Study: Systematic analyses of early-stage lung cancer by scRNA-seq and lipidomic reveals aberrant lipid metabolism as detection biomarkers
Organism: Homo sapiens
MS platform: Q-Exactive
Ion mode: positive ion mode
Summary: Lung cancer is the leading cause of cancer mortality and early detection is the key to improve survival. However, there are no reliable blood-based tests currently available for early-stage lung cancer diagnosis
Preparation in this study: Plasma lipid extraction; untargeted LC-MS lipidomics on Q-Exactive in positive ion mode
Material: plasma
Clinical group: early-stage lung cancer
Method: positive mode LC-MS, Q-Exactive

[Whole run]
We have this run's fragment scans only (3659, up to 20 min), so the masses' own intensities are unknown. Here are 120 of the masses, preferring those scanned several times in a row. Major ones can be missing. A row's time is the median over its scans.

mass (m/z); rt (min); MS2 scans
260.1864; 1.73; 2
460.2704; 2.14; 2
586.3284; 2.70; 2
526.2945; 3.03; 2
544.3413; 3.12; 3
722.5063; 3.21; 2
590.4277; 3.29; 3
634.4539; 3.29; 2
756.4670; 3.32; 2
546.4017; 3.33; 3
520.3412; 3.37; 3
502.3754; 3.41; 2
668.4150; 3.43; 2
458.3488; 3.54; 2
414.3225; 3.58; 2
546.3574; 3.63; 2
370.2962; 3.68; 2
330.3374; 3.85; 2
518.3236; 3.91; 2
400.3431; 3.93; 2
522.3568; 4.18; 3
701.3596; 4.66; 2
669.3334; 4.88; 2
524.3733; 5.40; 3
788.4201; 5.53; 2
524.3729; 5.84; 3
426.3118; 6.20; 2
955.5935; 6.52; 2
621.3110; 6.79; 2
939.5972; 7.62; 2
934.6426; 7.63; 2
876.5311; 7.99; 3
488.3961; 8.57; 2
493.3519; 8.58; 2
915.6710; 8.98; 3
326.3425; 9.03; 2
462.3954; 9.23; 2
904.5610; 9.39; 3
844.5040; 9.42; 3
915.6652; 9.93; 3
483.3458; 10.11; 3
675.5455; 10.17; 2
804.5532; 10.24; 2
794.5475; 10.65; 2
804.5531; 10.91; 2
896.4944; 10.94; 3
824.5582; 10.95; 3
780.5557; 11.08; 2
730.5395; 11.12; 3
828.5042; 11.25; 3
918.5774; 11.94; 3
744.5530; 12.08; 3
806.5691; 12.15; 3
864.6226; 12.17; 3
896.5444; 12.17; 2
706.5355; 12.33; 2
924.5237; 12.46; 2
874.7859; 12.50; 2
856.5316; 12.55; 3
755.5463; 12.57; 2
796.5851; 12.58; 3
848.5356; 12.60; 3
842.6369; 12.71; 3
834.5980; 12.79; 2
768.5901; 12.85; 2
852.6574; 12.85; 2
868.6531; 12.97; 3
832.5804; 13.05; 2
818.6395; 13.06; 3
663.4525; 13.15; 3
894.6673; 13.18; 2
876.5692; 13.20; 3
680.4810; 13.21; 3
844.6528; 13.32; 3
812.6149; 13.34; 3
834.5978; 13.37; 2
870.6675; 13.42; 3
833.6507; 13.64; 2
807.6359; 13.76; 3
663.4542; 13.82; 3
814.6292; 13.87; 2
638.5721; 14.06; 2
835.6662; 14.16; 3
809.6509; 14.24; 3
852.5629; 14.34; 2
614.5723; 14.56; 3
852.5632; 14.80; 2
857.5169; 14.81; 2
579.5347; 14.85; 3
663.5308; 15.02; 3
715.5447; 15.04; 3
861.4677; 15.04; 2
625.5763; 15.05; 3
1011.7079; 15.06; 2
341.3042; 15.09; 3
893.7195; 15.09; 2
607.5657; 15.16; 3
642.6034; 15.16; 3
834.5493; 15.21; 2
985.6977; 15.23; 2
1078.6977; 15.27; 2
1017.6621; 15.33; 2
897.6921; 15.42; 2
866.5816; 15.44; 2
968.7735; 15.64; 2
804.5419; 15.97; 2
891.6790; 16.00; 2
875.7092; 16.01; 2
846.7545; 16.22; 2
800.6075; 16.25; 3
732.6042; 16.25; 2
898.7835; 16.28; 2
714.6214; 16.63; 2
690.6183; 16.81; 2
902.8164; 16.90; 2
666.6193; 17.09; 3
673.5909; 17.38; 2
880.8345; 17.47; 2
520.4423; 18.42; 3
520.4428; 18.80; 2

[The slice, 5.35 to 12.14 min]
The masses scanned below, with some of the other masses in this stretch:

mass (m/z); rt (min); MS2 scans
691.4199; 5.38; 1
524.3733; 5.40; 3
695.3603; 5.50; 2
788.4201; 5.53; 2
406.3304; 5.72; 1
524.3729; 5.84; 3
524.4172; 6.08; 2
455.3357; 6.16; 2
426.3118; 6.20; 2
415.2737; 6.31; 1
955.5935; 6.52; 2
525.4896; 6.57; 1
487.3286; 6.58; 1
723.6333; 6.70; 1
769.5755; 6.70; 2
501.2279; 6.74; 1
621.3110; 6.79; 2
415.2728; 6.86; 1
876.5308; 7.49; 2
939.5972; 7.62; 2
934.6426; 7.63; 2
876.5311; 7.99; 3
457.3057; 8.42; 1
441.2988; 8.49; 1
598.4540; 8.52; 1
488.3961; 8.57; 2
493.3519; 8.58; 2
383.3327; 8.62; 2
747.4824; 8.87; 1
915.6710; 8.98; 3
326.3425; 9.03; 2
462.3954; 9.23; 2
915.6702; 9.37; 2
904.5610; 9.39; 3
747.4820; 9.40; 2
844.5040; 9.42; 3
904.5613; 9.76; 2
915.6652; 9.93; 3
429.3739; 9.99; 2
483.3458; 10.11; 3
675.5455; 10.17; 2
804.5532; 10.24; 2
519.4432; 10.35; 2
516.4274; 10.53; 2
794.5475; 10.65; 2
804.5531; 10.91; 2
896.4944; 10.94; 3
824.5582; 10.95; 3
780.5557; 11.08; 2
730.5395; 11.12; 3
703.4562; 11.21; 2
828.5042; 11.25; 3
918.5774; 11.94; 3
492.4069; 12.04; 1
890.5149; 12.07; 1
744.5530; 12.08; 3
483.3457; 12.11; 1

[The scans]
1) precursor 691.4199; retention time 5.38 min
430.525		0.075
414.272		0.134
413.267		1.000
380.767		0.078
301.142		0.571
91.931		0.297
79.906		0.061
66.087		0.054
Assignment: Best ion formula, uncertain: C40H60NaO8+. A better scan would help confirm this.
Structure candidates for C40H60O8 [M+Na]+, most likely first:
CCC(C)C(=O)c1c(O)c(CC=C(C)C)c(O)c(C(CCCCC(C)C)c2c(O)c(CC=C(C)C)c(O)c(C(O)C(C)CC)c2O)c1O (in silico) (0.11)
other (0.89)
Fragment ions:
301.142 = C16H22NaO4+
413.267 = C24H38NaO4+

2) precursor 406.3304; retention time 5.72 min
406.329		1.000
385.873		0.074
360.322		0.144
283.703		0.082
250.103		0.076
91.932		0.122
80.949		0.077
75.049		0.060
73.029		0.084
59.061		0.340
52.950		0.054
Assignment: Best ion formula, uncertain: C23H45NNaO3+. Another ion of the same compound would help confirm this.

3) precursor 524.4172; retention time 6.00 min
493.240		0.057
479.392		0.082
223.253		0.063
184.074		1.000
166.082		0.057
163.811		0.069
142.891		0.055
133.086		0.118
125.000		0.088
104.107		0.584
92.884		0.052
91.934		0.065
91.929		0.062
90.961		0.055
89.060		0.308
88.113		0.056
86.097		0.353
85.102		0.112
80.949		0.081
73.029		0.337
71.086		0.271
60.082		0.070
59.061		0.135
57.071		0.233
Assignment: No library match. No formula scored well. Low-mass fragments fit 104.107 C5H14NO+, 89.060 C4H9O2+, 88.113 C5H14N+, 86.097 C5H12N+, 85.102 C6H13+, 73.029 C3H5O2+, 71.086 C5H11+, 60.082 C3H10N+, 59.061 C2H7N2+, 57.071 C4H9+.

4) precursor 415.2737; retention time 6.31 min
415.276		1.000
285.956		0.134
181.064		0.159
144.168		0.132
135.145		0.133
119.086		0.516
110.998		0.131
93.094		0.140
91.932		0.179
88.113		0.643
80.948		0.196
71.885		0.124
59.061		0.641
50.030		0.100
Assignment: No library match. Tentative formulas, best first: C28H35N2O+, score 0.22. Low-mass fragments fit 119.086 C9H11+, 88.113 C5H14N+, 59.061 C2H7N2+.

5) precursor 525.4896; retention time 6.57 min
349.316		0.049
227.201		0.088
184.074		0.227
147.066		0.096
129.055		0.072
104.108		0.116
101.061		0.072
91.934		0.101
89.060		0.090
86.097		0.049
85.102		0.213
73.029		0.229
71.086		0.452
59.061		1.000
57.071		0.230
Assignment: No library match. No formula scored well. Low-mass fragments fit 104.108 C5H14NO+, 89.060 C4H9O2+, 85.102 C6H13+, 73.029 C3H5O2+, 71.086 C5H11+, 59.061 C2H7N2+, 57.071 C4H9+.

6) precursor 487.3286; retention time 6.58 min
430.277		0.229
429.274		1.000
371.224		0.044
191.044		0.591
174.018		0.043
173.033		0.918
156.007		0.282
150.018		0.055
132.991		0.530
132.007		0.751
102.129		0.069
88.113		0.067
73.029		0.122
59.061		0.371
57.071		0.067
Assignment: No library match. No formula scored well. Low-mass fragments fit 102.129 C6H16N+, 88.113 C5H14N+, 73.029 C3H5O2+, 59.061 C2H7N2+, 57.071 C4H9+.

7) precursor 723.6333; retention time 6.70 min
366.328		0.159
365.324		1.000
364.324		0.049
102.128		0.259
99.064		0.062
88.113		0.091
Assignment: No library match. No formula scored well. Low-mass fragments fit 102.128 C6H16N+, 88.113 C5H14N+.

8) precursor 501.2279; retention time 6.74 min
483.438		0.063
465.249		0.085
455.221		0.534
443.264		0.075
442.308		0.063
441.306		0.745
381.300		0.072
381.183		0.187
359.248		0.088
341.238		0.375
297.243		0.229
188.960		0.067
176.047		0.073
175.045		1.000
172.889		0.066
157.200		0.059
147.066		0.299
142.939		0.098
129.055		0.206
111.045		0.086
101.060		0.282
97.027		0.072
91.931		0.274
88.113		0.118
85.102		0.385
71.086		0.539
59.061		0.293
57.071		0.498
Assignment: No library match. No formula scored well. Low-mass fragments fit 88.113 C5H14N+, 85.102 C6H13+, 71.086 C5H11+, 59.061 C2H7N2+, 57.071 C4H9+.

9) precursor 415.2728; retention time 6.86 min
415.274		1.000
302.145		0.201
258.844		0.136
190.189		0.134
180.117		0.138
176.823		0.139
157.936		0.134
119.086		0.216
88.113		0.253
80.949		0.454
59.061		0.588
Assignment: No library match. No formula scored well. Low-mass fragments fit 119.086 C9H11+, 88.113 C5H14N+, 59.061 C2H7N2+.

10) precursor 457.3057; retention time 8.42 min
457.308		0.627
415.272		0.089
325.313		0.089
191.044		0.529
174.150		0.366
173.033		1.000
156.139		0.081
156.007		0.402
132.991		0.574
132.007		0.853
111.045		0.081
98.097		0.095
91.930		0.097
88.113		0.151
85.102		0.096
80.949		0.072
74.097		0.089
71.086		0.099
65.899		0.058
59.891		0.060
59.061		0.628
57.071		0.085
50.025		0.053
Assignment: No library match. No formula scored well. Low-mass fragments fit 98.097 C6H12N+, 88.113 C5H14N+, 85.102 C6H13+, 74.097 C4H12N+, 71.086 C5H11+, 59.061 C2H7N2+, 57.071 C4H9+.

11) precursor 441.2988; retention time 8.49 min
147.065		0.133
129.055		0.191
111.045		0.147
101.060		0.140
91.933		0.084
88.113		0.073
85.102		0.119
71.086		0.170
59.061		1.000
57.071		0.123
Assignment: Ion formula C26H42NaO4+; adduct and structure open. Likely class: Benzene and substituted derivatives. Another ion of the same compound would help confirm this.
Fragment ions:
57.071 = C4H9+
71.086 = C5H11+
85.102 = C6H13+
101.060 = C5H9O2+
111.045 = C6H7O2+
129.055 = C6H9O3+
147.065 = C6H11O4+

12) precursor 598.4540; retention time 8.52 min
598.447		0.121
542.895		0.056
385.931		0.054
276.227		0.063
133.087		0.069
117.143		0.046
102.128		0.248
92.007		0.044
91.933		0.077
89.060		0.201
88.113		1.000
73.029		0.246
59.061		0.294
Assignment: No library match. No formula scored well. Low-mass fragments fit 102.128 C6H16N+, 89.060 C4H9O2+, 88.113 C5H14N+, 73.029 C3H5O2+, 59.061 C2H7N2+.

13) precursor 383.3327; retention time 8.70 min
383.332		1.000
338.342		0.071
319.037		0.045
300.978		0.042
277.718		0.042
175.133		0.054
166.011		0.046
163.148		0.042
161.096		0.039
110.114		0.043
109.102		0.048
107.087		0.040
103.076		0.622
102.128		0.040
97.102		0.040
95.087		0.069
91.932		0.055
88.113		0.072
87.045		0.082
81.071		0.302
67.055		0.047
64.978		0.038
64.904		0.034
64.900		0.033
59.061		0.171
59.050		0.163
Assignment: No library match. No formula scored well. Low-mass fragments fit 109.102 C8H13+, 107.087 C8H11+, 102.128 C6H16N+, 97.102 C7H13+, 95.087 C7H11+, 88.113 C5H14N+, 87.045 C4H7O2+, 81.071 C6H9+, 67.055 C5H7+, 59.061 C2H7N2+, 59.050 C3H7O+.

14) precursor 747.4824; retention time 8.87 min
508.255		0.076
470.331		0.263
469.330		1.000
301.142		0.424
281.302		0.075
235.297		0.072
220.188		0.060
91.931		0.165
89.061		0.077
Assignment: Likely formula C44H68O8 ([M+Na]+, ion C44H68NaO8+).
Fragment ions:
301.142 = C16H22NaO4+

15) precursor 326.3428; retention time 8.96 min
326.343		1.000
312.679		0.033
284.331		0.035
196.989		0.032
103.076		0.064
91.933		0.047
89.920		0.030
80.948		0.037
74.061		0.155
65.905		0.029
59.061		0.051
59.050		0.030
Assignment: Ion formula C21H44NO+; adduct and structure open. A better scan would help confirm this.

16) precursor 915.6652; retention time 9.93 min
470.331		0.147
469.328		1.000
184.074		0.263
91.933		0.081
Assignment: Best ion formula, uncertain: C56H92NaO8+.
Fragment ions:
469.328 = C28H46NaO4+

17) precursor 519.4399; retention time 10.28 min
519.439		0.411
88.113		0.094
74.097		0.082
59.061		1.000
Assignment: Ion formula C31H60NaO4+; adduct and structure open. Another ion of the same compound would help confirm this. Much of the strong signal is not assigned to this ion.

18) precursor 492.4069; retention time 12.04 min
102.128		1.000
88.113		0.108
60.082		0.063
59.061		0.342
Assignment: Best ion formula, uncertain: C30H54NO4+.
Fragment ions:
60.082 = C3H10N+
88.113 = C5H14N+
102.128 = C6H16N+

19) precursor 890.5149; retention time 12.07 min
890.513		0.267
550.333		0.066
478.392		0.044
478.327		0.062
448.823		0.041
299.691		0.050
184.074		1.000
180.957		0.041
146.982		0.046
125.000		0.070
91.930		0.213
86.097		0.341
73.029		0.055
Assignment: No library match. No formula scored well. Low-mass fragments fit 86.097 C5H12N+, 73.029 C3H5O2+.

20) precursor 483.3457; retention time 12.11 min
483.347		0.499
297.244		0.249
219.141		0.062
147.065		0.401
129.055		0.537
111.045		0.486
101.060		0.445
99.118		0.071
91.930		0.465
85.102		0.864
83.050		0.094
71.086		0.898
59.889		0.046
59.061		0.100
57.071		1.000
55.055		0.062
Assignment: [M+Na]+ of C29H48O4; a weak lead is 2-O-(8-methylnonyl) 1-O-undecyl benzene-1,2-dicarboxylate, CCCCCCCCCCCOC(=O)c1ccccc1C(=O)OCCCCCCCC(C)C or something close to it. Another ion of the same compound would help confirm this.
Fragment ions:
55.055 = C4H7+
57.071 = C4H9+
71.086 = C5H11+
83.050 = C5H7O+
85.102 = C6H13+
99.118 = C7H15+
101.060 = C5H9O2+
111.045 = C6H7O2+
129.055 = C6H9O3+
147.065 = C6H11O4+
483.347 = C29H48NaO4+ (precursor)

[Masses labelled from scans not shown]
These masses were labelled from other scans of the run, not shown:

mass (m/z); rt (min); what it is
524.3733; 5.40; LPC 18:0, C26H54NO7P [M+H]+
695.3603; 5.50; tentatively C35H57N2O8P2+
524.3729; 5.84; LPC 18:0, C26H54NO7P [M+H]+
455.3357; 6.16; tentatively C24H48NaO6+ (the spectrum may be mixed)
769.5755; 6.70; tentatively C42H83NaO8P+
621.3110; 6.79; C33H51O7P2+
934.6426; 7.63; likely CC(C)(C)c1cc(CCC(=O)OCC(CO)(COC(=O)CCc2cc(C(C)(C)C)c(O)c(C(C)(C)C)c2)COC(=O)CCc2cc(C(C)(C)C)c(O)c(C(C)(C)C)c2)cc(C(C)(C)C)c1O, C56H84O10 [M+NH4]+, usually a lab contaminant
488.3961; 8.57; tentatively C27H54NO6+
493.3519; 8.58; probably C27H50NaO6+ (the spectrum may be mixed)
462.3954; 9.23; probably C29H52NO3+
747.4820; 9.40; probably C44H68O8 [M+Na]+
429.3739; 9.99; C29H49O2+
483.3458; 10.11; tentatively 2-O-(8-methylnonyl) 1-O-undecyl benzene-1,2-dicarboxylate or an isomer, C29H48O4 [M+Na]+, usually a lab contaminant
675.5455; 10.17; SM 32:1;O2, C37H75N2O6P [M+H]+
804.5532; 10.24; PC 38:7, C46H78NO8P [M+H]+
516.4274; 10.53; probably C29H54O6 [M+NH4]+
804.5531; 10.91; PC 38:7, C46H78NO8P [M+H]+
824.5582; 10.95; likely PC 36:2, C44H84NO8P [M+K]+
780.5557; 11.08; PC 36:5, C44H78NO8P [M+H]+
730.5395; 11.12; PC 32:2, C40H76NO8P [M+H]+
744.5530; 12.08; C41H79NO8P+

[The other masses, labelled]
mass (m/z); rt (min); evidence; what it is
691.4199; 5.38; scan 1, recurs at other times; tentatively C40H60NaO8+ (perhaps background, or a peak's tail)
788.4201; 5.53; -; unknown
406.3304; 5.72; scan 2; tentatively C23H45NNaO3+
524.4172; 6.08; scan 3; unknown
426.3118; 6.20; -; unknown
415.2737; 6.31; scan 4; unknown
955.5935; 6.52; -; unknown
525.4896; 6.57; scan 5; unknown
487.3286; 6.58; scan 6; unknown
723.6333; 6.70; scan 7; unknown
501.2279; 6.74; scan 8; unknown
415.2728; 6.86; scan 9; unknown
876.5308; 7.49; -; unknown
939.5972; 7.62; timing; probably [M+Na]+ of the molecule that gives 934.6426 (C56H84O10), usually a lab contaminant
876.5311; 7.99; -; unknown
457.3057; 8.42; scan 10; unknown
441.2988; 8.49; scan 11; probably C26H42NaO4+
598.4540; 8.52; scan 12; unknown
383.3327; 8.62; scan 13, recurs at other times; unknown (perhaps background, or a peak's tail)
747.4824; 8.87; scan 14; probably C44H68O8 [M+Na]+
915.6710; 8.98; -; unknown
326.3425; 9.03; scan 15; probably C21H44NO+
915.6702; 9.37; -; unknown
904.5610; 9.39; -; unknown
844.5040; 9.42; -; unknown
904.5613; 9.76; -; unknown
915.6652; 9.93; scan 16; tentatively C56H92NaO8+
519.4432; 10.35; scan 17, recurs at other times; probably C31H60NaO4+ (the spectrum may be mixed) (perhaps background, or a peak's tail)
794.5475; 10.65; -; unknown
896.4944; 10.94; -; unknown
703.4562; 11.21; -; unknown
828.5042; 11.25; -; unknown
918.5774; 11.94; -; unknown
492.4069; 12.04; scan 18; tentatively C30H54NO4+
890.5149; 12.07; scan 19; unknown
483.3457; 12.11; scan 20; tentatively 2-O-(8-methylnonyl) 1-O-undecyl benzene-1,2-dicarboxylate or an isomer, C29H48O4 [M+Na]+, usually a lab contaminant

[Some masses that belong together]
- At 7.63 min, 2 masses probably come from one molecule, likely CC(C)(C)c1cc(CCC(=O)OCC(CO)(COC(=O)CCc2cc(C(C)(C)C)c(O)c(C(C)(C)C)c2)COC(=O)CCc2cc(C(C)(C)C)c(O)c(C(C)(C)C)c2)cc(C(C)(C)C)c1O (C56H84O10), usually a lab contaminant: 934.6426 [M+NH4]+ and 939.5972 [M+Na]+.